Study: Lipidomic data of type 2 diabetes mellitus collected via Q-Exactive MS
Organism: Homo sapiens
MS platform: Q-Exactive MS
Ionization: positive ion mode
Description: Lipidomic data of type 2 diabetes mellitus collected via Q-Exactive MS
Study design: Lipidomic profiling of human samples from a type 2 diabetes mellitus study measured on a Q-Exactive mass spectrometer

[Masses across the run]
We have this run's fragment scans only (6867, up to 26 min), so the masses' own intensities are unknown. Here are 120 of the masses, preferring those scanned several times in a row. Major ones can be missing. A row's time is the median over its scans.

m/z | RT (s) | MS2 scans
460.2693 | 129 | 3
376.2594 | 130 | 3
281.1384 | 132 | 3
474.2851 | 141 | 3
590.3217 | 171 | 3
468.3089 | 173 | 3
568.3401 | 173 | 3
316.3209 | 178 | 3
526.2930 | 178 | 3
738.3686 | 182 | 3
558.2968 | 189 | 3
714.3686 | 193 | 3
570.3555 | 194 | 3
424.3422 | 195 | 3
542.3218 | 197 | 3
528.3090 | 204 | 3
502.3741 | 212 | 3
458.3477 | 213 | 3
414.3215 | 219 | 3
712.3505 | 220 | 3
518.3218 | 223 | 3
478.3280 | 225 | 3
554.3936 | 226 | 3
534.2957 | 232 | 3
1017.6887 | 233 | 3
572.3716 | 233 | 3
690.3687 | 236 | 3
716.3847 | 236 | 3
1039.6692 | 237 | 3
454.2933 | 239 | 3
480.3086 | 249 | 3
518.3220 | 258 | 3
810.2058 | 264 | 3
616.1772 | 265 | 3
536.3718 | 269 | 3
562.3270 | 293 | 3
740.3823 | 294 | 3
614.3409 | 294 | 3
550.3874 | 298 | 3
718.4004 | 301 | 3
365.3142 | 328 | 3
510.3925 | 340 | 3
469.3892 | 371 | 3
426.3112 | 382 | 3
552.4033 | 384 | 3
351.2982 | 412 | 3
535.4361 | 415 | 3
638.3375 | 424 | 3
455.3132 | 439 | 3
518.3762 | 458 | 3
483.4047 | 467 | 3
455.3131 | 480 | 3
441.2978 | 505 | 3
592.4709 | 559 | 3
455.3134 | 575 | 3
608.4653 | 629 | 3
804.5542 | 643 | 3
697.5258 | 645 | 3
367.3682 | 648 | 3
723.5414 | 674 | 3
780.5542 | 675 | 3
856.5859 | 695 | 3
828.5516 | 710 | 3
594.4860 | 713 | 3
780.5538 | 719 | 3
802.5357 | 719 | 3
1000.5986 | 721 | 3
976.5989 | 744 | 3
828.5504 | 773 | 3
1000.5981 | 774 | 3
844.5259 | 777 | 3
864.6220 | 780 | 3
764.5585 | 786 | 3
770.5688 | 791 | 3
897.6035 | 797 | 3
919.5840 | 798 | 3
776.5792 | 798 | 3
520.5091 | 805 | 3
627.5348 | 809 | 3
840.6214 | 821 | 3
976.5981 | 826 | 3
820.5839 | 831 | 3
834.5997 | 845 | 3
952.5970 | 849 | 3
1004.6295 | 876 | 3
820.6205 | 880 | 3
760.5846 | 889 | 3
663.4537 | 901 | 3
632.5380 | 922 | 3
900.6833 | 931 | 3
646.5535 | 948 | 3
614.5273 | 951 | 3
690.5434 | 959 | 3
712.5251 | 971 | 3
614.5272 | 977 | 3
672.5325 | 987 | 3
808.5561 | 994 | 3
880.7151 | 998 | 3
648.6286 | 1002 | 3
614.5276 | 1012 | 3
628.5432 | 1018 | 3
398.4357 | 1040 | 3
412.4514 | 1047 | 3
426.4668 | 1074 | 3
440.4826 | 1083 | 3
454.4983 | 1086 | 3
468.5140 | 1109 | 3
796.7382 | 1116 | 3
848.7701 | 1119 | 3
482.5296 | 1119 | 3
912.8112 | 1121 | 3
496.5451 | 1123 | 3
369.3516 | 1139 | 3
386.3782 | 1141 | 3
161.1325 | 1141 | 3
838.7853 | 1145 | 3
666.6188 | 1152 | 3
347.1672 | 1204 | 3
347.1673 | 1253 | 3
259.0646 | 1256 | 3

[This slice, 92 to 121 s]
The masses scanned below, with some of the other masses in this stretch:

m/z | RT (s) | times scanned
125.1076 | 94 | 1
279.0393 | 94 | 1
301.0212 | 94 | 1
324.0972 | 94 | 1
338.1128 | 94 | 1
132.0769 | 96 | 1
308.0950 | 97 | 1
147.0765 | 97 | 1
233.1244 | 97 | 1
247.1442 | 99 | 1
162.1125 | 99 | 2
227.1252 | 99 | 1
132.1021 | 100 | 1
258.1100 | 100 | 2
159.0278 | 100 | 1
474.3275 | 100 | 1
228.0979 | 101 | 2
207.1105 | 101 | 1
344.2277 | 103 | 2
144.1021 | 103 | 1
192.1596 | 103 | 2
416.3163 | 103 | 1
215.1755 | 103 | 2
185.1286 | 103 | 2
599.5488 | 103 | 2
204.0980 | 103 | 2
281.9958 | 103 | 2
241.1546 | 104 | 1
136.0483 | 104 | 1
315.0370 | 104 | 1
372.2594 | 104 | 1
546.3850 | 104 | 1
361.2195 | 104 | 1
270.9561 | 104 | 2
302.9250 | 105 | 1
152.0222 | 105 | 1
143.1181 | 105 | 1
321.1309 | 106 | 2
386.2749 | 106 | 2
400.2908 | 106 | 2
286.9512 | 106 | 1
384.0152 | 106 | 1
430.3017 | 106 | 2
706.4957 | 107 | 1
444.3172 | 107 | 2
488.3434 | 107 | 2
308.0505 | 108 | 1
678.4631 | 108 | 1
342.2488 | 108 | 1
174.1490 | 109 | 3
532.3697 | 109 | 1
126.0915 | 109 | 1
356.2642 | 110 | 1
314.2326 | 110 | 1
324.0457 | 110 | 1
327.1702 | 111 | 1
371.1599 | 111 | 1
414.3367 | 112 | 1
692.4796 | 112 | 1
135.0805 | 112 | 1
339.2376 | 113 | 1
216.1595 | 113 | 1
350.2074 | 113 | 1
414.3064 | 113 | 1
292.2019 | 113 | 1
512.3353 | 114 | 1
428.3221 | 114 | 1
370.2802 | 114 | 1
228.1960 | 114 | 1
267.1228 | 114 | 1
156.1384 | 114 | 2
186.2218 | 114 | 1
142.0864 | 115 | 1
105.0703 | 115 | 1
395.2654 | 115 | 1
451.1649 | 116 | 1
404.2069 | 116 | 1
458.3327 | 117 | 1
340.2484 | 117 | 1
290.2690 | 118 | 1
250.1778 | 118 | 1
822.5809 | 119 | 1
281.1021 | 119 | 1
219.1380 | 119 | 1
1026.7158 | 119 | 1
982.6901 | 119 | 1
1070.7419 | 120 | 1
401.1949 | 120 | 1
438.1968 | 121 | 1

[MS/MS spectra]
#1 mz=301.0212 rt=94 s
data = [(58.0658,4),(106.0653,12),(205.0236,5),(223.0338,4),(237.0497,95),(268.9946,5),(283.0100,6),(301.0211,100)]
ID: Ion formula C8H16KNaO6P+; adduct and structure open. This ion alone may not settle the call. Confidence 0.94.
Peak formulas, by exact mass:
237.0497 C6H15NaO6P+ (loss of C2HK)
301.0211 C8H16KNaO6P+ (precursor)

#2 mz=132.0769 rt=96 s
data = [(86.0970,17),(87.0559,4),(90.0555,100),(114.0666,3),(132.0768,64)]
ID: Ion formula C4H10N3O2+; adduct and structure open. Confidence 1.00. Class: Carboxylic acids and derivatives.
Peak formulas, by exact mass:
90.0555 C3H8NO2+ (loss of CH2N2)
132.0768 C4H10N3O2+ (precursor)

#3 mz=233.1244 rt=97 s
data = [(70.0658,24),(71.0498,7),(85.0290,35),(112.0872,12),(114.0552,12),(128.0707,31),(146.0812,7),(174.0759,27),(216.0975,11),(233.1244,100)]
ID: Likely formula C8H16N4O4 ([M+H]+, ion C8H17N4O4+). Confidence 0.98. Class: Carboxylic acids and derivatives.
Peak formulas, by exact mass:
70.0658 C4H8N+
71.0498 C4H7O+
85.0290 C4H5O2+
112.0872 C5H10N3+
114.0552 C5H8NO2+
128.0707 C6H10NO2+
146.0812 C6H12NO3+ (loss of C2H5N3O)
174.0759 C7H12NO4+ (loss of CH5N3)
233.1244 C8H17N4O4+ (precursor)
Structure candidates for C8H16N4O4 [M+H]+, most likely first:
0.23 COC(=O)NC(CCCN=C(N)N)C(=O)O
0.03 NC(N)=NCCCC(NC(=O)CO)C(=O)O
0.74 other

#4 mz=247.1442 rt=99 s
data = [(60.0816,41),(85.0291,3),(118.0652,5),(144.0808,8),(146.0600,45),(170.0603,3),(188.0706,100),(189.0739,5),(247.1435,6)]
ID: [M]+ of C14H19N2O2: Hypaphorine, C[N+](C)(C)C(Cc1c[nH]c2ccccc12)C(=O)O. Confidence 0.91. Class: Carboxylic acids and derivatives.
Peak formulas, by exact mass:
60.0816 C3H10N+ protonated trimethylamine
118.0652 C8H8N+ (*c1c[nH]c2ccccc12)
144.0808 C10H10N+
146.0600 C9H8NO+
188.0706 C11H10NO2+ (*C(Cc1c[nH]c2ccccc12)C(=O)O)
247.1435 C14H19N2O2+ (precursor)
Structure candidates for C14H19N2O2 [M]+, most likely first:
0.91 Hypaphorine, C[N+](C)(C)C(Cc1c[nH]c2ccccc12)C(=O)O
0.09 other

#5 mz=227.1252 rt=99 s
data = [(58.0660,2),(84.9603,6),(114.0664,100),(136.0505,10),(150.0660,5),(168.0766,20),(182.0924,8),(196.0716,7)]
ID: Ion formula C8H15N6O2+; adduct and structure open. Confidence 0.98.
Peak formulas, by exact mass:
114.0664 C4H8N3O+
136.0505 C6H6N3O+ (loss of C2H9N3O)
150.0660 C7H8N3O+ (loss of CH7N3O)
168.0766 C7H10N3O2+ (loss of CH5N3)

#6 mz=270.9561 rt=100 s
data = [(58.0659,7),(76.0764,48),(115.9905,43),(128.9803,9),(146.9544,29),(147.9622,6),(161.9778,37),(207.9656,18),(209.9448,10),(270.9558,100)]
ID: Not annotated.

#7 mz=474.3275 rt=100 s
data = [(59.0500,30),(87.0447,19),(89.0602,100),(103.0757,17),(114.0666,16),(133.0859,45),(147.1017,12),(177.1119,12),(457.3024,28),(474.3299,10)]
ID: Likely formula C21H44O10 ([M+NH4]+, ion C21H48NO10+). Confidence 0.96. Class: Organooxygen compounds.
Peak formulas, by exact mass:
59.0500 C3H7O+
87.0447 C4H7O2+
89.0602 C4H9O2+
103.0757 C5H11O2+
133.0859 C6H13O3+
147.1017 C7H15O3+
177.1119 C8H17O4+
457.3024 C21H45O10+ (loss of NH3)
474.3299 C21H48NO10+ (precursor)
Structure candidates for C21H44O10 [M+NH4]+, most likely first:
0.12 CCOCCOCCOCCOCCOCCOCCOCCOCCOCCOC
0.88 other

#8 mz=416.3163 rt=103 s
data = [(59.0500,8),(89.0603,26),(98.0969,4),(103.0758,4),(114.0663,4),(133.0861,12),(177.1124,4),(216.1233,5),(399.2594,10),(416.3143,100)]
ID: Fragments with one fitting formula: 133.0861 C6H13O3+, 114.0663 C4H8N3O+, 103.0758 C5H11O2+, 98.0969 C6H12N+, 89.0603 C4H9O2+. Often a marker: 133.0861 (polyethylene glycol unit), 89.0603 (polyethylene glycol unit); isomers are possible.

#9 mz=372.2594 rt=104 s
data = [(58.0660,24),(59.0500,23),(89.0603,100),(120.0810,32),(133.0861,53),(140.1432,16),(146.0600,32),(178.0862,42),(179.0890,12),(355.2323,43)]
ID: Ion formula C16H38NO8+; adduct and structure open. Confidence 0.94. Class: Organooxygen compounds.
Peak formulas, by exact mass:
59.0500 C3H7O+
89.0603 C4H9O2+
133.0861 C6H13O3+
178.0862 C10H12NO2+

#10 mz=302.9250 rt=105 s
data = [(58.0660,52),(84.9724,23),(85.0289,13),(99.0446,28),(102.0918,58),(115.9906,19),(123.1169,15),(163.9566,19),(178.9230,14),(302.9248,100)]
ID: Fragments with one fitting formula: 102.0918 C5H12NO+, 99.0446 C5H7O2+, 85.0289 C4H5O2+.

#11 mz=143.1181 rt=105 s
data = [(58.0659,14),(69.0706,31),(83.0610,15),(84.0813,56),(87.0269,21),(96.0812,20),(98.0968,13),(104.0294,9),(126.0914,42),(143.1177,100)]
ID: Ion formula C7H15N2O+; adduct and structure open. Confidence 0.99.
Peak formulas, by exact mass:
58.0659 C3H8N+ (loss of C4H7NO)
69.0706 C5H9+ (loss of C2H6N2O)
83.0610 C4H7N2+ (loss of C3H8O)
84.0813 C5H10N+ (loss of C2H5NO)
96.0812 C6H10N+ (loss of CH5NO)
98.0968 C6H12N+ (loss of CH3NO)
126.0914 C7H12NO+ (loss of NH3)
143.1177 C7H15N2O+ (precursor)

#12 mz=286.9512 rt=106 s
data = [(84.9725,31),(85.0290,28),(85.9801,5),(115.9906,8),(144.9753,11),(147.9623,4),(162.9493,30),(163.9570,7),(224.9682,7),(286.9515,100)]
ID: Likely inorganic or metal-containing ion. Confidence 0.80.

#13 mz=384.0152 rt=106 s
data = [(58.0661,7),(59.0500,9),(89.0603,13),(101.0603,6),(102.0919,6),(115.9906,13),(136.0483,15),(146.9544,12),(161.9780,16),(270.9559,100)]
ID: Formula candidates: C12H15ClNO9S+, score 0.08. Fragments with one fitting formula: 102.0919 C5H12NO+, 101.0603 C5H9O2+, 89.0603 C4H9O2+.

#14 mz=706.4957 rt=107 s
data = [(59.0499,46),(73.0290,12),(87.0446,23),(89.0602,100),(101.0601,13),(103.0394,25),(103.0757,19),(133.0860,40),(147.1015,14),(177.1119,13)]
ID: Best ion formula, uncertain: C33H72NO14+. Confidence 0.53.
Peak formulas, by exact mass:
59.0499 C3H7O+
73.0290 C3H5O2+
87.0446 C4H7O2+
89.0602 C4H9O2+
101.0601 C5H9O2+
103.0394 C4H7O3+
103.0757 C5H11O2+
133.0860 C6H13O3+
147.1015 C7H15O3+
177.1119 C8H17O4+
Structure candidates for C33H68O14 [M+NH4]+, most likely first:
0.12 CCCCCCOCCOCCOCCOCCOCCOCCOCCOCCOCCOCCOCCOCCOCCOC (in silico)
0.88 other

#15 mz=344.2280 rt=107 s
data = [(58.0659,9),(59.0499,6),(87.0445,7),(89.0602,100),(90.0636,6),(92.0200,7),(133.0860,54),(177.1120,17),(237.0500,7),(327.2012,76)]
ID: [M+NH4]+ of C14H30O8: heptaethylene glycol, OCCOCCOCCOCCOCCOCCOCCO. Confidence 0.93. Class: Organooxygen compounds.
Peak formulas, by exact mass:
59.0499 C3H7O+
87.0445 C4H7O2+
89.0602 C4H9O2+ (*CCOCCO)
133.0860 C6H13O3+ (*CCOCCOCCO)
177.1120 C8H17O4+ (*CCOCCOCCOCCO)
Structure candidates for C14H30O8 [M+NH4]+, most likely first:
0.93 heptaethylene glycol, OCCOCCOCCOCCOCCOCCOCCO
0.07 other

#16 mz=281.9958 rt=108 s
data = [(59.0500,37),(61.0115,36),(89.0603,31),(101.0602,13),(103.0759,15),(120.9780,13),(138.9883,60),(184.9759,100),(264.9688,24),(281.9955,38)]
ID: No confident match or formula.

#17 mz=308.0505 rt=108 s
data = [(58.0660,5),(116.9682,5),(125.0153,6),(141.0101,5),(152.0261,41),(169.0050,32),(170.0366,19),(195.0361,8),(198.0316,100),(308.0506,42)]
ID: Neutral formula C15H14ClNO2S ([M+H]+); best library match Clopidogrel carboxylic acid, SMILES O=C(O)C(c1ccccc1Cl)N1CCc2sccc2C1. (Organic acids and derivatives / Carboxylic acids and derivatives).
Peak formulas, by exact mass:
125.0153 C7H6Cl+ chlorobenzyl
141.0101 C7H6ClO+
152.0261 C8H7ClN+
169.0050 C8H6ClO2+ (*C(C(=O)O)c1ccccc1Cl)
170.0366 C8H9ClNO+
198.0316 C9H9ClNO2+
308.0506 C15H15ClNO2S+ (precursor)

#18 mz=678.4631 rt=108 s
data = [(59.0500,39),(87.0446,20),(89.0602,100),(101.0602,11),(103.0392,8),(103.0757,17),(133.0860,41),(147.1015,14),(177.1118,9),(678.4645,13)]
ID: Likely formula C31H64O14 ([M+NH4]+, ion C31H68NO14+). Confidence 0.94. Class: Organooxygen compounds.
Peak formulas, by exact mass:
59.0500 C3H7O+
87.0446 C4H7O2+
89.0602 C4H9O2+
101.0602 C5H9O2+
103.0392 C4H7O3+
103.0757 C5H11O2+
133.0860 C6H13O3+
147.1015 C7H15O3+
177.1118 C8H17O4+
678.4645 C31H68NO14+ (precursor)

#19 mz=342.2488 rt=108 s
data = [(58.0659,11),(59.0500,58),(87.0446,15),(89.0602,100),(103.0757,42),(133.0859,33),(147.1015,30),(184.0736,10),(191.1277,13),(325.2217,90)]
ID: Likely formula C15H32O7 ([M+NH4]+, ion C15H36NO7+). Confidence 0.97. Class: Organooxygen compounds.
Peak formulas, by exact mass:
59.0500 C3H7O+
87.0446 C4H7O2+
89.0602 C4H9O2+
103.0757 C5H11O2+
133.0859 C6H13O3+
147.1015 C7H15O3+
Structure candidates for C15H32O7 [M+NH4]+, most likely first:
0.11 CCOCCOCCOCCOCCOCCOCCOC
0.08 COCCOCCCOCCOCCOCCOCCOC (in silico)
0.03 OCCCOCCCOCCCOCCOCCOCCO (in silico)
0.78 other

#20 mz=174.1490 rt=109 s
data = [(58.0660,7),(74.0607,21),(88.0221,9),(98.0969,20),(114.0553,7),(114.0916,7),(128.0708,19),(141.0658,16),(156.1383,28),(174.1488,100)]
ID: Ion formula C9H20NO2+; adduct and structure open. Confidence 0.99.
Peak formulas, by exact mass:
58.0660 C3H8N+
74.0607 C3H8NO+
98.0969 C6H12N+ (loss of C3H8O2)
114.0916 C6H12NO+ (loss of C3H8O)
156.1383 C9H18NO+ (loss of H2O)
174.1488 C9H20NO2+ (precursor)

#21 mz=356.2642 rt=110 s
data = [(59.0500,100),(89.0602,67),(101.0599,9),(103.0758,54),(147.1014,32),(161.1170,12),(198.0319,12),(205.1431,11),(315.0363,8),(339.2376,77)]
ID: Likely formula C16H34O7 ([M+NH4]+, ion C16H38NO7+). Confidence 0.96. Class: Organooxygen compounds.
Peak formulas, by exact mass:
59.0500 C3H7O+
89.0602 C4H9O2+
101.0599 C5H9O2+
103.0758 C5H11O2+
147.1014 C7H15O3+
161.1170 C8H17O3+

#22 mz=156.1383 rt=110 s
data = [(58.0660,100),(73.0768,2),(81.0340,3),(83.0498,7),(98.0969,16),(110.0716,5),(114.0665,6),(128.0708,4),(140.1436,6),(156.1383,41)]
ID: Ion formula C9H18NO+; adduct and structure open. May be an in-source fragment. Confidence 1.00.
Peak formulas, by exact mass:
58.0660 C3H8N+ (loss of C6H10O)
83.0498 C5H7O+ (loss of C4H11N)
98.0969 C6H12N+ (loss of C3H6O)
156.1383 C9H18NO+ (precursor)

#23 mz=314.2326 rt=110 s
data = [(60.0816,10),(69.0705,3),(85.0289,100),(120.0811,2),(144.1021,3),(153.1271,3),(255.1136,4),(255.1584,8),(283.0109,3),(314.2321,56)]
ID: Level 3: CAR 10:1 | C17H31NO4 | [M+H]+.
Peak formulas, by exact mass:
60.0816 C3H10N+
85.0289 C4H5O2+
314.2321 C17H32NO4+ (precursor)

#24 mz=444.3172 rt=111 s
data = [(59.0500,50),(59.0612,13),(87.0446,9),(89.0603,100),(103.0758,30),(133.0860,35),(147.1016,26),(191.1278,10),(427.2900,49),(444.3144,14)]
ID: Likely formula C20H42O9 ([M+NH4]+, ion C20H46NO9+). Confidence 0.91. Class: Organooxygen compounds.
Peak formulas, by exact mass:
59.0500 C3H7O+
87.0446 C4H7O2+
89.0603 C4H9O2+
103.0758 C5H11O2+
133.0860 C6H13O3+
147.1016 C7H15O3+
191.1278 C9H19O4+
444.3144 C20H46NO9+ (precursor)

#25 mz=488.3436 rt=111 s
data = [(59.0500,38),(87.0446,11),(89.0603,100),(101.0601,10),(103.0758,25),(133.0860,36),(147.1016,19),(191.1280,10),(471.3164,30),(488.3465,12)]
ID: Likely formula C22H46O10 ([M+NH4]+, ion C22H50NO10+). Confidence 0.97. Class: Organooxygen compounds.
Peak formulas, by exact mass:
59.0500 C3H7O+
87.0446 C4H7O2+
89.0603 C4H9O2+
101.0601 C5H9O2+
103.0758 C5H11O2+
133.0860 C6H13O3+
147.1016 C7H15O3+
191.1280 C9H19O4+
488.3465 C22H50NO10+ (precursor)
Structure candidates for C22H46O10 [M+NH4]+, most likely first:
0.28 CCCOCCOCCOCCOCCOCCOCCOCCOCCOCCOC
0.11 COCCOCCOCCOCCOCCOCCOCCOCCOCCOC(C)C
0.61 other

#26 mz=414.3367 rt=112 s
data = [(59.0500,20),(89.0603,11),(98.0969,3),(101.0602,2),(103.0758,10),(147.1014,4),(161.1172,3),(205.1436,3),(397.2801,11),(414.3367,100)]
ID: Best ion formula, uncertain: C27H44NO2+. Confidence 0.54.
Peak formulas, by exact mass:
59.0500 C3H7O+
98.0969 C6H12N+
101.0602 C5H9O2+
103.0758 C5H11O2+
414.3367 C27H44NO2+ (precursor)
Structure candidates for C27H43NO2 [M+H]+, most likely first:
0.06 Ebeiedinone, CC1CCC2C(C)C3CCC4C(CC5C4CC(=O)C4CC(O)CCC45C)C3CN2C1
0.04 Ziebeimine, CC1CCC2C(C)C3=C(CN2C1)C1CC2C(CC(O)C4CC(O)CCC42C)C1CC3
0.90 other

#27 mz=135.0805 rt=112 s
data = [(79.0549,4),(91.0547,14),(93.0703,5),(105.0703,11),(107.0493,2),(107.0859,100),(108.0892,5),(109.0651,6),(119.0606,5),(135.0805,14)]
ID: Ion formula C9H11O+; adduct and structure open. Confidence 1.00. Class: Benzene and substituted derivatives. May be an in-source fragment.
Peak formulas, by exact mass:
79.0549 C6H7+ (loss of C3H4O)
91.0547 C7H7+ (loss of C2H4O)
93.0703 C7H9+ (loss of C2H2O)
105.0703 C8H9+ (loss of CH2O)
107.0859 C8H11+ (loss of CO)
109.0651 C7H9O+ (loss of C2H2)
135.0805 C9H11O+ (precursor)

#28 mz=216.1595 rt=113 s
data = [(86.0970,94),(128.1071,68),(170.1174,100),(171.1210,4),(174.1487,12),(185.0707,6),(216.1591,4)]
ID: [M+H]+ of C11H21NO3: Ethyl 3-(N-butylacetamido)propionate, CCCCN(CCC(=O)OCC)C(C)=O. Confidence 0.96. Class: Carboxylic acids and derivatives.
Peak formulas, by exact mass:
86.0970 C5H12N+
128.1071 C7H14NO+ (*CN(CCCC)C(C)=O)
170.1174 C9H16NO2+ (loss of C2H6O)
174.1487 C9H20NO2+ (loss of C2H2O)
216.1591 C11H22NO3+ (precursor)
Structure candidates for C11H21NO3 [M+H]+, most likely first:
0.96 Ethyl 3-(N-butylacetamido)propionate, CCCCN(CCC(=O)OCC)C(C)=O
0.04 other

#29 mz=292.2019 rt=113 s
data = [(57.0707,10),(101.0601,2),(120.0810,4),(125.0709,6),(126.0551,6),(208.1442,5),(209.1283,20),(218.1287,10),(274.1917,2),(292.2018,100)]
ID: Likely formula C16H25N3O2 ([M+H]+, ion C16H26N3O2+). Confidence 0.97. Class: Organonitrogen compounds.
Peak formulas, by exact mass:
57.0707 C4H9+
101.0601 C5H9O2+
120.0810 C8H10N+
125.0709 C6H9N2O+
126.0551 C6H8NO2+
208.1442 C11H18N3O+ (loss of C5H8O)
209.1283 C11H17N2O2+ (loss of C5H9N)
218.1287 C12H16N3O+ (loss of C4H10O)
274.1917 C16H24N3O+ (loss of H2O)
292.2018 C16H26N3O2+ (precursor)

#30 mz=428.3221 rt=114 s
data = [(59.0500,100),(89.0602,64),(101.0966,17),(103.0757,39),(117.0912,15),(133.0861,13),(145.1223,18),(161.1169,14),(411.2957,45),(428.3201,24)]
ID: Likely formula C20H42O8 ([M+NH4]+, ion C20H46NO8+). Confidence 0.92. Class: Organooxygen compounds.
Peak formulas, by exact mass:
59.0500 C3H7O+
89.0602 C4H9O2+
101.0966 C6H13O+
103.0757 C5H11O2+
117.0912 C6H13O2+
133.0861 C6H13O3+
145.1223 C8H17O2+
161.1169 C8H17O3+
411.2957 C20H43O8+ (loss of NH3)
428.3201 C20H46NO8+ (precursor)

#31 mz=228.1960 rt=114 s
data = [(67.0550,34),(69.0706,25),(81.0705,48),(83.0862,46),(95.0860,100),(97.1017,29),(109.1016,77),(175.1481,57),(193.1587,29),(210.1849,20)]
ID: Ion formula C13H26NO2+; adduct and structure open. Confidence 1.00. Class: Fatty Acyls.
Peak formulas, by exact mass:
67.0550 C5H7+
69.0706 C5H9+
81.0705 C6H9+
83.0862 C6H11+
95.0860 C7H11+
97.1017 C7H13+
109.1016 C8H13+
175.1481 C13H19+ (loss of 2 H2O + NH3)
193.1587 C13H21O+ (loss of H2O + NH3)

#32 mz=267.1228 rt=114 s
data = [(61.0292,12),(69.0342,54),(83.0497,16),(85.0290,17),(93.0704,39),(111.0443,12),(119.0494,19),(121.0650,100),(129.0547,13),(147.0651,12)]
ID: Ion formula C14H19O5+; adduct and structure open. Confidence 1.00.
Peak formulas, by exact mass:
61.0292 C2H5O2+
69.0342 C4H5O+
83.0497 C5H7O+
85.0290 C4H5O2+
93.0704 C7H9+
111.0443 C6H7O2+
119.0494 C8H7O+
121.0650 C8H9O+
129.0547 C6H9O3+
147.0651 C6H11O4+
Structure candidates for C14H20O6 [M+H-H2O]+, most likely first:
0.06 Cc1ccc(C2OC(CO)C(O)C(C(O)CO)O2)cc1
0.06 Cc1ccc(C2OCC(O)C(C(O)C(O)CO)O2)cc1
0.88 other

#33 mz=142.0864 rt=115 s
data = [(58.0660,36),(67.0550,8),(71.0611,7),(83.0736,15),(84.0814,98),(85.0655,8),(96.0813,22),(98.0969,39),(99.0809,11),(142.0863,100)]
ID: Best ion formula, uncertain: C7H12NO2+. Confidence 0.76.
Peak formulas, by exact mass:
58.0660 C3H8N+ (loss of C4H4O2)
67.0550 C5H7+ (loss of C2H5NO2)
84.0814 C5H10N+ (loss of C2H2O2)
85.0655 C5H9O+ (loss of C2H3NO)
96.0813 C6H10N+ (loss of CH2O2)
98.0969 C6H12N+ (loss of CO2)
99.0809 C6H11O+ (loss of HNCO)
142.0863 C7H12NO2+ (precursor)

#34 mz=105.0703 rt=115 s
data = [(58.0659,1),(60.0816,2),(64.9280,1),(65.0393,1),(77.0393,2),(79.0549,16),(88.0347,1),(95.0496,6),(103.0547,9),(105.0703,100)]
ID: Ion formula C8H9+; adduct and structure open. Confidence 1.00.
Peak formulas, by exact mass:
77.0393 C6H5+ (loss of C2H4)
79.0549 C6H7+ (loss of C2H2)
105.0703 C8H9+ (precursor)

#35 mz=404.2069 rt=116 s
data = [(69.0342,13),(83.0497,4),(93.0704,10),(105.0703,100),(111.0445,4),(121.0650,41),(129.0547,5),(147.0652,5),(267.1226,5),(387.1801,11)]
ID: Likely formula C22H26O6 ([M+NH4]+, ion C22H30NO6+). Confidence 0.97.
Peak formulas, by exact mass:
69.0342 C4H5O+
93.0704 C7H9+
105.0703 C8H9+
111.0445 C6H7O2+
121.0650 C8H9O+
129.0547 C6H9O3+
147.0652 C6H11O4+
Structure candidates for C22H26O6 [M+NH4]+, most likely first:
0.47 Cc1ccc(C2OC3COC(c4ccc(C)cc4)OC3C(C(O)CO)O2)cc1
0.09 Cc1ccc(C2OCC(C(O)C(O)C3COC(c4ccc(C)cc4)O3)O2)cc1
0.04 Cc1ccccc1C1OC2COC(c3ccccc3C)OC2C(C(O)CO)O1
0.03 Cc1ccc(C2OCC(C3OC(c4ccc(C)cc4)OC3C(O)CO)O2)cc1
0.37 other

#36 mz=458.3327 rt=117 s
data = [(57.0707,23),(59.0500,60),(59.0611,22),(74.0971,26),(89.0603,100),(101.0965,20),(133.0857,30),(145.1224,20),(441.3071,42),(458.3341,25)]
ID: Ion formula C21H48NO9+; adduct and structure open. Confidence 0.97. Class: Organooxygen compounds.
Peak formulas, by exact mass:
57.0707 C4H9+
59.0500 C3H7O+
89.0603 C4H9O2+
101.0965 C6H13O+
133.0857 C6H13O3+
145.1224 C8H17O2+
441.3071 C21H45O9+ (loss of NH3)
458.3341 C21H48NO9+ (precursor)

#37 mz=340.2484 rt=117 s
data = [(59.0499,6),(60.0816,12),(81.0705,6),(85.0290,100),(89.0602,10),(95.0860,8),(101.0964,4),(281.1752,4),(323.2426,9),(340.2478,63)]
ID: Fragments are those of a acylcarnitine. Mass fits CAR 12:2, C19H33NO4, as [M+H]+.
Peak formulas, by exact mass:
59.0499 C3H7O+
60.0816 C3H10N+
81.0705 C6H9+
85.0290 C4H5O2+
95.0860 C7H11+
340.2478 C19H34NO4+ (precursor)

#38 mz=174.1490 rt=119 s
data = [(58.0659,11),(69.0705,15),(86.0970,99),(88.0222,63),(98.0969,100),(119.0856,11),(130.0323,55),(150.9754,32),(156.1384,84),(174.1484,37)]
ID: Ion formula C9H20NO2+; adduct and structure open. Confidence 0.98.
Peak formulas, by exact mass:
58.0659 C3H8N+
69.0705 C5H9+
86.0970 C5H12N+ (loss of C4H8O2)
98.0969 C6H12N+ (loss of C3H8O2)
156.1384 C9H18NO+ (loss of H2O)
174.1484 C9H20NO2+ (precursor)

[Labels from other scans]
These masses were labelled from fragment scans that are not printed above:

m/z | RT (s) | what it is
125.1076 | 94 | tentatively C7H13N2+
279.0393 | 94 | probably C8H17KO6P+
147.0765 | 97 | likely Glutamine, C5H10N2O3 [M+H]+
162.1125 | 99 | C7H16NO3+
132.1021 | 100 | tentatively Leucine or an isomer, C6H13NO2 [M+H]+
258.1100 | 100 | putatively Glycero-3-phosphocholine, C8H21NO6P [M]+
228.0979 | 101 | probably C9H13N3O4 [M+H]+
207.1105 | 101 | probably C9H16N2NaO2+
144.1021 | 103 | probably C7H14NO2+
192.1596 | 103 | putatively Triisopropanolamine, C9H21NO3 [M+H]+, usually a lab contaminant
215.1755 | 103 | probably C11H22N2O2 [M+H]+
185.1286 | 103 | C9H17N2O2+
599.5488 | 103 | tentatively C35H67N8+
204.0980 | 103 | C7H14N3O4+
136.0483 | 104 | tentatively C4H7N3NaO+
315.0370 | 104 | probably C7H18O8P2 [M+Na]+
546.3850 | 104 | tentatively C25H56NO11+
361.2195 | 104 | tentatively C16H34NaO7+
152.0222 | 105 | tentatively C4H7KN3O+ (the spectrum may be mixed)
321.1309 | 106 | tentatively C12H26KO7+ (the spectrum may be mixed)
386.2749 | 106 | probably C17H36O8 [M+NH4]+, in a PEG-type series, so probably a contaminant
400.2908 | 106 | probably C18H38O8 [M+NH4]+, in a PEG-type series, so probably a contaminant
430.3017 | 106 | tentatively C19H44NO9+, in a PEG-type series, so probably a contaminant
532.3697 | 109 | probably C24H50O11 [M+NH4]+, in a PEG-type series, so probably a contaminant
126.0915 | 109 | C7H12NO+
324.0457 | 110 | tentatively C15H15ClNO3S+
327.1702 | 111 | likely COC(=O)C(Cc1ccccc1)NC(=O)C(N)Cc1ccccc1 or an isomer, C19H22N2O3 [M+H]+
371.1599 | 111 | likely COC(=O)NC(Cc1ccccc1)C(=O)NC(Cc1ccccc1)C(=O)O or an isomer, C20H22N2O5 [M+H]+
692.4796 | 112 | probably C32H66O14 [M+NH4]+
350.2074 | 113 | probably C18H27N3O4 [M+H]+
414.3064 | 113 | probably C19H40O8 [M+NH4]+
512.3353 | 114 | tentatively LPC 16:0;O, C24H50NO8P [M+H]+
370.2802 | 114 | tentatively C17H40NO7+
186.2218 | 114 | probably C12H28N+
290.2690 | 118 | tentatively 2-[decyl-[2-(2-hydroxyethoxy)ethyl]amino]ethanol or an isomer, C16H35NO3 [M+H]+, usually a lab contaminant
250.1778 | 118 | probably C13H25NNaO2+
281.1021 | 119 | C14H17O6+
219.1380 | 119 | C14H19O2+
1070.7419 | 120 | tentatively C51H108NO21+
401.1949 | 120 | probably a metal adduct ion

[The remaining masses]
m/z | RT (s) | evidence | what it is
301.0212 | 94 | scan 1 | probably C8H16KNaO6P+
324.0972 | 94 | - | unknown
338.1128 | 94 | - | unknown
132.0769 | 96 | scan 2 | C4H10N3O2+
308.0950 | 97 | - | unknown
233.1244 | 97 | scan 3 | probably C8H16N4O4 [M+H]+
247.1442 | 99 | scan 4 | Hypaphorine, C14H19N2O2 [M]+
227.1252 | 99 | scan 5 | C8H15N6O2+
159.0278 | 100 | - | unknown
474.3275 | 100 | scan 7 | probably C21H44O10 [M+NH4]+, in a PEG-type series, so probably a contaminant
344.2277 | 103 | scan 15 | heptaethylene glycol, C14H30O8 [M+NH4]+, usually a lab contaminant
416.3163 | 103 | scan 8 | unknown
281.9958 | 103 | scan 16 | unknown
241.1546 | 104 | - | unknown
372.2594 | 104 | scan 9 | C16H38NO8+
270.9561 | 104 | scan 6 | unknown
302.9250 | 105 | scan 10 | unknown
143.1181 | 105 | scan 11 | C7H15N2O+
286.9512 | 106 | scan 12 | probably an inorganic or metal-containing ion
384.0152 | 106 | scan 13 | unknown
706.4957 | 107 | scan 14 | tentatively C33H72NO14+
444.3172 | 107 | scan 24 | probably C20H42O9 [M+NH4]+, in a PEG-type series, so probably a contaminant
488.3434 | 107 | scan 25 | probably C22H46O10 [M+NH4]+, in a PEG-type series, so probably a contaminant
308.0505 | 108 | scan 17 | putatively Clopidogrel carboxylic acid, C15H14ClNO2S [M+H]+
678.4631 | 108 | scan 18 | probably C31H64O14 [M+NH4]+
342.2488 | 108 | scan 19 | probably C15H32O7 [M+NH4]+
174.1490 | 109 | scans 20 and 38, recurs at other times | C9H20NO2+ (perhaps background, or a peak's tail)
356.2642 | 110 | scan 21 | probably C16H34O7 [M+NH4]+, in a PEG-type series, so probably a contaminant
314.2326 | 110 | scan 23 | CAR 10:1, C17H31NO4 [M+H]+
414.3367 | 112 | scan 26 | tentatively C27H44NO2+
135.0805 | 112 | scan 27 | C9H11O+
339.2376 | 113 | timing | probably [M+H]+ of the molecule that gives 356.2642 (C16H34O7), in a PEG-type series, so probably a contaminant
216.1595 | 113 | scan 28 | Ethyl 3-(N-butylacetamido)propionate, C11H21NO3 [M+H]+
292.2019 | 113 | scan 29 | probably C16H25N3O2 [M+H]+
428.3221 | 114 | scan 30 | probably C20H42O8 [M+NH4]+
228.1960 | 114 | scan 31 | C13H26NO2+
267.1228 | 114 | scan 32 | C14H19O5+
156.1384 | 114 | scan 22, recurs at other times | C9H18NO+ (perhaps background, or a peak's tail)
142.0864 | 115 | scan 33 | tentatively C7H12NO2+
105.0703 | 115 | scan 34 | C8H9+
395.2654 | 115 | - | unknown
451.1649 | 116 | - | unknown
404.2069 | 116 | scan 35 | probably C22H26O6 [M+NH4]+
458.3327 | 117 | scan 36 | C21H48NO9+
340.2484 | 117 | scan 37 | CAR 12:2, C19H33NO4 [M+H]+
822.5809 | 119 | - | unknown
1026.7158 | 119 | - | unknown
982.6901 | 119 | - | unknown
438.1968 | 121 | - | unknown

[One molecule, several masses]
- At 110 s, 2 masses probably come from one molecule, C16H34O7, in a PEG-type series, so probably a contaminant: 356.2642 [M+NH4]+ and 339.2376 [M+H]+.